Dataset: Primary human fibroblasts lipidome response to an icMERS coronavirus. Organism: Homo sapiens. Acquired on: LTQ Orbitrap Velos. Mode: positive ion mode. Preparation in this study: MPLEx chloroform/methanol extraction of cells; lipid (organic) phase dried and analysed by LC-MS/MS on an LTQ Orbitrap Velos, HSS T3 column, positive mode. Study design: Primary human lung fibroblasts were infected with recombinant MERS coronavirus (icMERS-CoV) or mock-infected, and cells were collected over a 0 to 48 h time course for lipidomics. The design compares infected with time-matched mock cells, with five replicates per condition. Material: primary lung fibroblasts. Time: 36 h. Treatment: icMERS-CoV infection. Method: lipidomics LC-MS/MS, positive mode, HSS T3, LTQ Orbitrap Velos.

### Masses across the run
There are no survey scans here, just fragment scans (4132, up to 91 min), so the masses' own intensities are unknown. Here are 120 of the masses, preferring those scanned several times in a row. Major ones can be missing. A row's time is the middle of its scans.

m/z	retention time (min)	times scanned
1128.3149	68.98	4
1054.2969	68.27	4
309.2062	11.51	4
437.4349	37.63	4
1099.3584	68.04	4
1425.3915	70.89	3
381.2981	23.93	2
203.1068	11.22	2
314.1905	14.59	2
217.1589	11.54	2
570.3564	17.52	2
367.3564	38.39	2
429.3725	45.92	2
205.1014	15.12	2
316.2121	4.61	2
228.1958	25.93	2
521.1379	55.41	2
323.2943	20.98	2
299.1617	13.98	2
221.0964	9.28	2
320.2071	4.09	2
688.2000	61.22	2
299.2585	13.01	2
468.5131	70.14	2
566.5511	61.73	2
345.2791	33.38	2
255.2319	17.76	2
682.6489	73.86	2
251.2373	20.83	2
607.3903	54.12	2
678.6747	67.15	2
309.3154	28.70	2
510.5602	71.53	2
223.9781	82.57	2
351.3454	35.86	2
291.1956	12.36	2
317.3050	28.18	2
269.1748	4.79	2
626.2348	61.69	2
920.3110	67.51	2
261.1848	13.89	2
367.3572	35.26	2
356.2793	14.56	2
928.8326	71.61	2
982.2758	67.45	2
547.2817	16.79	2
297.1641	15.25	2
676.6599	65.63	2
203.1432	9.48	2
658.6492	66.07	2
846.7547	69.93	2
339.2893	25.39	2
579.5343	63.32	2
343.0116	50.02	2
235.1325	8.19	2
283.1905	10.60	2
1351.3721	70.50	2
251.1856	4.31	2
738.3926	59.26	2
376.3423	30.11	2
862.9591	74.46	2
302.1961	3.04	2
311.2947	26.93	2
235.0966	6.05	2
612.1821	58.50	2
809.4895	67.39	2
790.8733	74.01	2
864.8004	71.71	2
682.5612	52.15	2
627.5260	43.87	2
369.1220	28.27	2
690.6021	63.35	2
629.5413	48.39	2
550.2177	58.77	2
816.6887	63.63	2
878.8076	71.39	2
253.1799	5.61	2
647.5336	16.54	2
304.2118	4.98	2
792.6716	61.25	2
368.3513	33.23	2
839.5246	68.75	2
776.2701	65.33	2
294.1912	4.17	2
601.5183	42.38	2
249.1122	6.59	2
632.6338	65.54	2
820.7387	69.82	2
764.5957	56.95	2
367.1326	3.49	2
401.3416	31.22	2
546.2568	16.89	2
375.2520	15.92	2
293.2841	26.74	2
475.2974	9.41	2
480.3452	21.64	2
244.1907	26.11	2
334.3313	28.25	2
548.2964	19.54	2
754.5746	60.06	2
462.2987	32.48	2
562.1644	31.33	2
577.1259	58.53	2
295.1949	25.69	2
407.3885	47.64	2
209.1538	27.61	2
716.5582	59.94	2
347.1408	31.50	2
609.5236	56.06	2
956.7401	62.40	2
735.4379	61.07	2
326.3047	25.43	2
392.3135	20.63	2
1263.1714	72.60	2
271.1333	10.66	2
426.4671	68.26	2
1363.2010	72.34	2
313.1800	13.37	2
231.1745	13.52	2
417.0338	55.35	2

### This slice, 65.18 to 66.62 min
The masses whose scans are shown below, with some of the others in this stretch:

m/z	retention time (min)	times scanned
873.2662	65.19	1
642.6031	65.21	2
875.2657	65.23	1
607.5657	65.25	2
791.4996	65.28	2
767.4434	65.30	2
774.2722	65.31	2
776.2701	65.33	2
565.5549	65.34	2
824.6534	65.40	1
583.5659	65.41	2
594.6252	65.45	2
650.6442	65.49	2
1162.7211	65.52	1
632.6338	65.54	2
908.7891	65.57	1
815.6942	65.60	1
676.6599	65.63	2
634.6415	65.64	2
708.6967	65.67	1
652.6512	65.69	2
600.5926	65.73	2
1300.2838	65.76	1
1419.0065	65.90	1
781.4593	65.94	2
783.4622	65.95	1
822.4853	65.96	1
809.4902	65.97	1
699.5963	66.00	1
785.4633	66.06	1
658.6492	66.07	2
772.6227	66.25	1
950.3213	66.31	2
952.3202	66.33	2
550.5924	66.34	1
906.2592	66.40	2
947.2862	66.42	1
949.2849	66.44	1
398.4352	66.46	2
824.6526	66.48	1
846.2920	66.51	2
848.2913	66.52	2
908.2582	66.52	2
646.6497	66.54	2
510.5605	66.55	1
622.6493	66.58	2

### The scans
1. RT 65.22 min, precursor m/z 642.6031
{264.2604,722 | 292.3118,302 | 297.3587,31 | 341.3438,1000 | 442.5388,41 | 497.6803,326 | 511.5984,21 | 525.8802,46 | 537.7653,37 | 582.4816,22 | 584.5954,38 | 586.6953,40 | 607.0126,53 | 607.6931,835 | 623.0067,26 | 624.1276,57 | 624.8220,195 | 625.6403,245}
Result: Best ion formula, uncertain: C39H80NO5+. Much of the strong signal is not assigned to this ion.

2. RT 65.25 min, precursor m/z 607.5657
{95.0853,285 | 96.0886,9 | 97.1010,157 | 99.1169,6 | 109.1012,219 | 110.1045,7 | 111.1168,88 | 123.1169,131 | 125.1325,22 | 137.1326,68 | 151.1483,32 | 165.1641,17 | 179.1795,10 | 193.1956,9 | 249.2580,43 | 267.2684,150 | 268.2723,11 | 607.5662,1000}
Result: Ion formula C39H75O4+; adduct and structure open. Estimated probability 1.00. Likely class: Glycerolipids.
Assigned peaks:
95.0853 = C7H11+
97.1010 = C7H13+
109.1012 = C8H13+
111.1168 = C8H15+
123.1169 = C9H15+
125.1325 = C9H17+
137.1326 = C10H17+
151.1483 = C11H19+
165.1641 = C12H21+
249.2580 = C18H33+
267.2684 = C18H35O+
607.5662 = C39H75O4+ precursor

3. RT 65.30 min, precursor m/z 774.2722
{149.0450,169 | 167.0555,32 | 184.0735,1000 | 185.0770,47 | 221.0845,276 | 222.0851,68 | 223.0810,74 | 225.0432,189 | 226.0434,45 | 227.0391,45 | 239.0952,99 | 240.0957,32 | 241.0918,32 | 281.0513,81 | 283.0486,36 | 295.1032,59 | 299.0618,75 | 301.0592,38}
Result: Likely siloxane background ion. Estimated probability 0.95.

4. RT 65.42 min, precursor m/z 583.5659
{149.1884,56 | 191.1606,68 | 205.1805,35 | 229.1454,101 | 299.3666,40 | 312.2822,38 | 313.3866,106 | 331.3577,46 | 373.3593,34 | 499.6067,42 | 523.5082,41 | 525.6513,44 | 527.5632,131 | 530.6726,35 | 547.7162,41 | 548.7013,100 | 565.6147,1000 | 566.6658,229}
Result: Best ion formula, uncertain: C37H75O4+. This scan alone may not settle the call.

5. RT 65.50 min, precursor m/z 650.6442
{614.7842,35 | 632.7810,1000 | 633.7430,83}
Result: Best ion formula, uncertain: C42H84NO3+. Much of the strong signal is not assigned to this ion.

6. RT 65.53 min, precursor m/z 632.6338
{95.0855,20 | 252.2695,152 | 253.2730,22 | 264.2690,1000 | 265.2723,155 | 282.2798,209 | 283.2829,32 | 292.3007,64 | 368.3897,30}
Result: Ion formula C42H82NO2+; adduct and structure open. Estimated probability 1.00. Likely class: Sphingolipids.
Assigned peaks:
252.2695 = C17H34N+
264.2690 = C18H34N+
282.2798 = C18H36NO+
292.3007 = C20H38N+

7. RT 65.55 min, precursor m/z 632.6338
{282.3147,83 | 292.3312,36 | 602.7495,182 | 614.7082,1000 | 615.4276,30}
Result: Best ion formula, uncertain: C42H82NO2+. This scan alone may not settle the call. Much of the strong signal is not assigned to this ion.

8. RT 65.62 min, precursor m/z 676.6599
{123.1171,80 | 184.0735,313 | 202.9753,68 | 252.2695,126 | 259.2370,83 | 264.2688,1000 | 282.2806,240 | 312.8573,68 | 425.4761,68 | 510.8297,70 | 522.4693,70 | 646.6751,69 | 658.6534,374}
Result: ceramide; Cer 18:1;O2/26:1; C44H85NO3; [M+H]+. Double-bond positions are not determined.
Assigned peaks:
123.1171 = C9H15+
252.2695 = C17H34N+
264.2688 = C18H34N+

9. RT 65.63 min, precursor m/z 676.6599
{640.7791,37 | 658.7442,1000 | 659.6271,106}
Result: Ion formula C44H86NO3+; adduct and structure open. This scan alone may not settle the call. Much of the strong signal is not assigned to this ion.

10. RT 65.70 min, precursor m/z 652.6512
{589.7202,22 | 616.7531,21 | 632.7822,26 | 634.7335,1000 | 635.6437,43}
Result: Likely inorganic or metal-containing ion. Estimated probability 0.65.

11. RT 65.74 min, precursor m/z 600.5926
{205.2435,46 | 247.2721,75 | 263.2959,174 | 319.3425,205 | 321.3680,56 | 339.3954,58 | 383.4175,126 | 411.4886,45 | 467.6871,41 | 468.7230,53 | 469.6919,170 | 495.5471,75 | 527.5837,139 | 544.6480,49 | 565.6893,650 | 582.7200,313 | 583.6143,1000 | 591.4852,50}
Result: Best ion formula, uncertain: C37H78NO4+. Much of the strong signal is not assigned to this ion.

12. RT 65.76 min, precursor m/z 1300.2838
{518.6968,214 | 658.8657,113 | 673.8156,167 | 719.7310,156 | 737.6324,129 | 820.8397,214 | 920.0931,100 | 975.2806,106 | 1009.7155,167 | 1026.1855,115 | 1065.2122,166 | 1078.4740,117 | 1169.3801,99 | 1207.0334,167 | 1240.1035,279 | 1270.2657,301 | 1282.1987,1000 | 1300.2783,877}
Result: Best ion formula, uncertain: C84H167N2O6+. Another ion of the same compound would help confirm this. Much of the strong signal is not assigned to this ion.

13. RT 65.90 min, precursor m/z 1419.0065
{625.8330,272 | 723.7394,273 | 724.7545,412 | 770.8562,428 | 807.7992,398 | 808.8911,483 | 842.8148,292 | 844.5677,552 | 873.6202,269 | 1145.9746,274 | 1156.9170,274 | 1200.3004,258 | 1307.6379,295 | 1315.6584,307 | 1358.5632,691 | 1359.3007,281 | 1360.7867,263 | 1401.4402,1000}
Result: Best ion formula, uncertain: C77H146NO17P2+. Much of the strong signal is not assigned to this ion.

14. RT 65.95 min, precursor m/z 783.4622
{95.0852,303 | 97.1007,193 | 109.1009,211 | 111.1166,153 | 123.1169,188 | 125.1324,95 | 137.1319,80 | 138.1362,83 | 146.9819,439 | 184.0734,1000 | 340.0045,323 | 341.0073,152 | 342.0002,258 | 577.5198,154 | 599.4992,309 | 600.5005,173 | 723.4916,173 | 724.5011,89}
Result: Fragments with one fitting formula: 137.1319 C10H17+, 125.1324 C9H17+, 123.1169 C9H15+, 111.1166 C8H15+, 109.1009 C8H13+, 97.1007 C7H13+, 95.0852 C7H11+.

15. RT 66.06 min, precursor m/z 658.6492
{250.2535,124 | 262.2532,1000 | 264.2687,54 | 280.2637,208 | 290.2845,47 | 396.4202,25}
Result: Ion formula C44H84NO2+; adduct and structure open. Estimated probability 0.99. Likely class: Fatty Acyls.
Assigned peaks:
250.2535 = C17H32N+
262.2532 = C18H32N+
264.2687 = C18H34N+
280.2637 = C18H34NO+
290.2845 = C20H36N+

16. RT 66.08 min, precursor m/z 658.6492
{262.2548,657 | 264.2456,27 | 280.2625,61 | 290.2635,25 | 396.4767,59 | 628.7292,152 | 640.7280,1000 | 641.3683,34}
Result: Ion formula C44H84NO2+; adduct and structure open. This scan alone may not settle the call. Much of the strong signal is not assigned to this ion.

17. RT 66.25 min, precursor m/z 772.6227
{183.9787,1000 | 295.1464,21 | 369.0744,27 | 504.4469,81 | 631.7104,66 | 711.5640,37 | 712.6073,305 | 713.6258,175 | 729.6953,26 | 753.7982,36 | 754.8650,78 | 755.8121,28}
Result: A weak lead: PC O-36:2, C44H86NO7P, [M+H]+. This scan alone may not settle the call. Estimated probability 0.68.

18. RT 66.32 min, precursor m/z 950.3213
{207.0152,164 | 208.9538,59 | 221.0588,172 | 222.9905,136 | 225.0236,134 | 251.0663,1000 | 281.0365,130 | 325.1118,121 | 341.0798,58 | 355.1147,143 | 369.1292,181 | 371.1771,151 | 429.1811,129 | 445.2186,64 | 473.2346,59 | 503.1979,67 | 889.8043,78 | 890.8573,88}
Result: Likely siloxane background ion. This scan alone may not settle the call. Estimated probability 0.93.

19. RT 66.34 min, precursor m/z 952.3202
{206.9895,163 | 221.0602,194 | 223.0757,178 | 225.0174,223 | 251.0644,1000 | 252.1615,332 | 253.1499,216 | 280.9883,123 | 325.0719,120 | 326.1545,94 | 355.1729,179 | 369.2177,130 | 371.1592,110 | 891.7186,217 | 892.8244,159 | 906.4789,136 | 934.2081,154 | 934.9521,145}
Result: Likely siloxane background ion. This scan alone may not settle the call. Estimated probability 0.93.

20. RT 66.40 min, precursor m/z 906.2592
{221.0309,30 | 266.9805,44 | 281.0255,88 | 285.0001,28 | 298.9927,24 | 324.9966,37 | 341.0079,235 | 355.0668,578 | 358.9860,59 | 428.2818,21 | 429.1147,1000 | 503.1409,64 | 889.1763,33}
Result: Likely siloxane background ion. This scan alone may not settle the call. Estimated probability 0.93.

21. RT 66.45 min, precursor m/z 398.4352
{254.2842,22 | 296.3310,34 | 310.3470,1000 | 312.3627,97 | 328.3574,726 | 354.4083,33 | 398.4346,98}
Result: Ion formula C26H56NO+; adduct and structure open. Estimated probability 0.99.
Assigned peaks:
310.3470 = C21H44N+ loss of C5H12O
312.3627 = C21H46N+ loss of C5H10O
328.3574 = C21H46NO+ loss of C5H10
398.4346 = C26H56NO+ precursor

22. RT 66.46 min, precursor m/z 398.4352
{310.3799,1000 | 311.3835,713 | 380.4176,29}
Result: Ion formula C26H56NO+; adduct and structure open. This scan alone may not settle the call. Much of the strong signal is not assigned to this ion.

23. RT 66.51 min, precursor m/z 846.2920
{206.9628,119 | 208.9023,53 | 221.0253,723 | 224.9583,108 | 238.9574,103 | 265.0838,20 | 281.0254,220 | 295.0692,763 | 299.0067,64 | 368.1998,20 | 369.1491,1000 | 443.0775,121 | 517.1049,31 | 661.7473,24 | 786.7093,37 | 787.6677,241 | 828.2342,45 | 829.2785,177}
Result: Likely siloxane background ion. This scan alone may not settle the call. Estimated probability 0.93.

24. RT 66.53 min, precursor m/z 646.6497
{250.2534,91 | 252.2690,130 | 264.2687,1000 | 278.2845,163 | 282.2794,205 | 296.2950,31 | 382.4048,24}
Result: Cer 18:1;O2/25:0, C43H85NO3, [M+H-H2O]+; ceramide by its class-specific fragments.
Assigned peaks:
250.2534 = C17H32N+
252.2690 = C17H34N+
264.2687 = C18H34N+
278.2845 = C19H36N+
282.2794 = C18H36NO+

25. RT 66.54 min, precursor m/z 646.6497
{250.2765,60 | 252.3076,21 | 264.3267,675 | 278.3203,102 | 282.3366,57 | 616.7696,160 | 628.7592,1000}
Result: Ion formula C43H84NO2+; adduct and structure open. This scan alone may not settle the call. Much of the strong signal is not assigned to this ion.

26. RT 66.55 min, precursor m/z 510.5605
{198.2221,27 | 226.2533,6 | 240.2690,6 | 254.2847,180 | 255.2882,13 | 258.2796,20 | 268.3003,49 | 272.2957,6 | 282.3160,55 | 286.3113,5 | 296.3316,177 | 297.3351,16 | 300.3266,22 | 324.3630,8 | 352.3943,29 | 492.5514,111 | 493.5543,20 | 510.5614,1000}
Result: Ion C34H72NO+, likely [M+H]+ of C34H71NO; structure open. Estimated probability 0.96. Likely class: Organonitrogen compounds.
Assigned peaks:
198.2221 = C13H28N+
254.2847 = C17H36N+
258.2796 = C16H36NO+
268.3003 = C18H38N+
282.3160 = C19H40N+
296.3316 = C20H42N+
300.3266 = C19H42NO+
324.3630 = C22H46N+
352.3943 = C24H50N+
492.5514 = C34H70N+ loss of H2O
510.5614 = C34H72NO+ precursor

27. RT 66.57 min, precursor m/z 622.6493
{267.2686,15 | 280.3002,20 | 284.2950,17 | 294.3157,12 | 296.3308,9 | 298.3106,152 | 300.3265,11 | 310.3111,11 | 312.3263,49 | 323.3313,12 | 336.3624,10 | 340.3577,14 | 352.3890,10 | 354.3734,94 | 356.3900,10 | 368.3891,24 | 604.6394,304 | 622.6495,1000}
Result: Ion C41H84NO2+, likely [M+H]+ of C41H83NO2; structure open. Estimated probability 0.88.
Assigned peaks:
267.2686 = C18H35O+
280.3002 = C19H38N+
284.2950 = C18H38NO+
294.3157 = C20H40N+
298.3106 = C19H40NO+
312.3263 = C20H42NO+
323.3313 = C22H43O+
340.3577 = C22H46NO+
354.3734 = C23H48NO+
368.3891 = C24H50NO+
604.6394 = C41H82NO+ loss of H2O
622.6495 = C41H84NO2+ precursor

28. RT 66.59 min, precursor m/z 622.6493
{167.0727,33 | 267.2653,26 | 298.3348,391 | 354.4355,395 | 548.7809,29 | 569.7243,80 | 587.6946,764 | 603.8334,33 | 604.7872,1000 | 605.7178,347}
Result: Likely inorganic or metal-containing ion. Estimated probability 0.65.

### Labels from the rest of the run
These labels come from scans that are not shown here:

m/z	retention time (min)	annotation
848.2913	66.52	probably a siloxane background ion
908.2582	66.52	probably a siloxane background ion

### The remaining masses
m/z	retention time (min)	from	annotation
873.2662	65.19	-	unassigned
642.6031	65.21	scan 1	tentatively C39H80NO5+ (the spectrum may be mixed)
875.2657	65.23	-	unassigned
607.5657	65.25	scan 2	C39H75O4+
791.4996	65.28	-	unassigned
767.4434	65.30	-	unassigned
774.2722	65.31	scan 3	probably a siloxane background ion
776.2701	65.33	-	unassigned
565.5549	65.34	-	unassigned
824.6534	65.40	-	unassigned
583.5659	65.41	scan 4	tentatively C37H75O4+
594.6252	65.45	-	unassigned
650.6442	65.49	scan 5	tentatively C42H84NO3+ (the spectrum may be mixed)
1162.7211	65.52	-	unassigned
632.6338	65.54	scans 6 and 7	C42H82NO2+
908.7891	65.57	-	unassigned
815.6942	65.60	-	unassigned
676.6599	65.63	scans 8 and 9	Cer 18:1;O2/26:1, C44H85NO3 [M+H]+
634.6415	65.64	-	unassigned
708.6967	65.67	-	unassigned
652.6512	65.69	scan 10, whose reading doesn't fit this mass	unassigned
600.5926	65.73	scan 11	tentatively C37H78NO4+ (the spectrum may be mixed)
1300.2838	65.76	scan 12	tentatively C84H167N2O6+ (the spectrum may be mixed)
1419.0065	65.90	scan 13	tentatively C77H146NO17P2+ (the spectrum may be mixed)
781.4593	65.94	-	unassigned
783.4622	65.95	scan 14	unassigned
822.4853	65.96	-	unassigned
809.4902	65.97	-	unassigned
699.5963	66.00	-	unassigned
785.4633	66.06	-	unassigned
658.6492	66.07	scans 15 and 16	C44H84NO2+
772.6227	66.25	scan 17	tentatively PC O-36:2, C44H86NO7P [M+H]+
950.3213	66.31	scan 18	probably a siloxane background ion
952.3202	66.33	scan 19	probably a siloxane background ion
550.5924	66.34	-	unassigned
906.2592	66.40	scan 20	probably a siloxane background ion
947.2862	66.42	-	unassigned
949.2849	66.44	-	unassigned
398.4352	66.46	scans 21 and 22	C26H56NO+
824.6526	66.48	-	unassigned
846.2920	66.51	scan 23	probably a siloxane background ion
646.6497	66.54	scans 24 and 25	Cer 18:1;O2/25:0, C43H85NO3 [M+H-H2O]+
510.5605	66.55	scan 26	probably C34H71NO [M+H]+
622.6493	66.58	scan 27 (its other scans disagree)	probably C41H83NO2 [M+H]+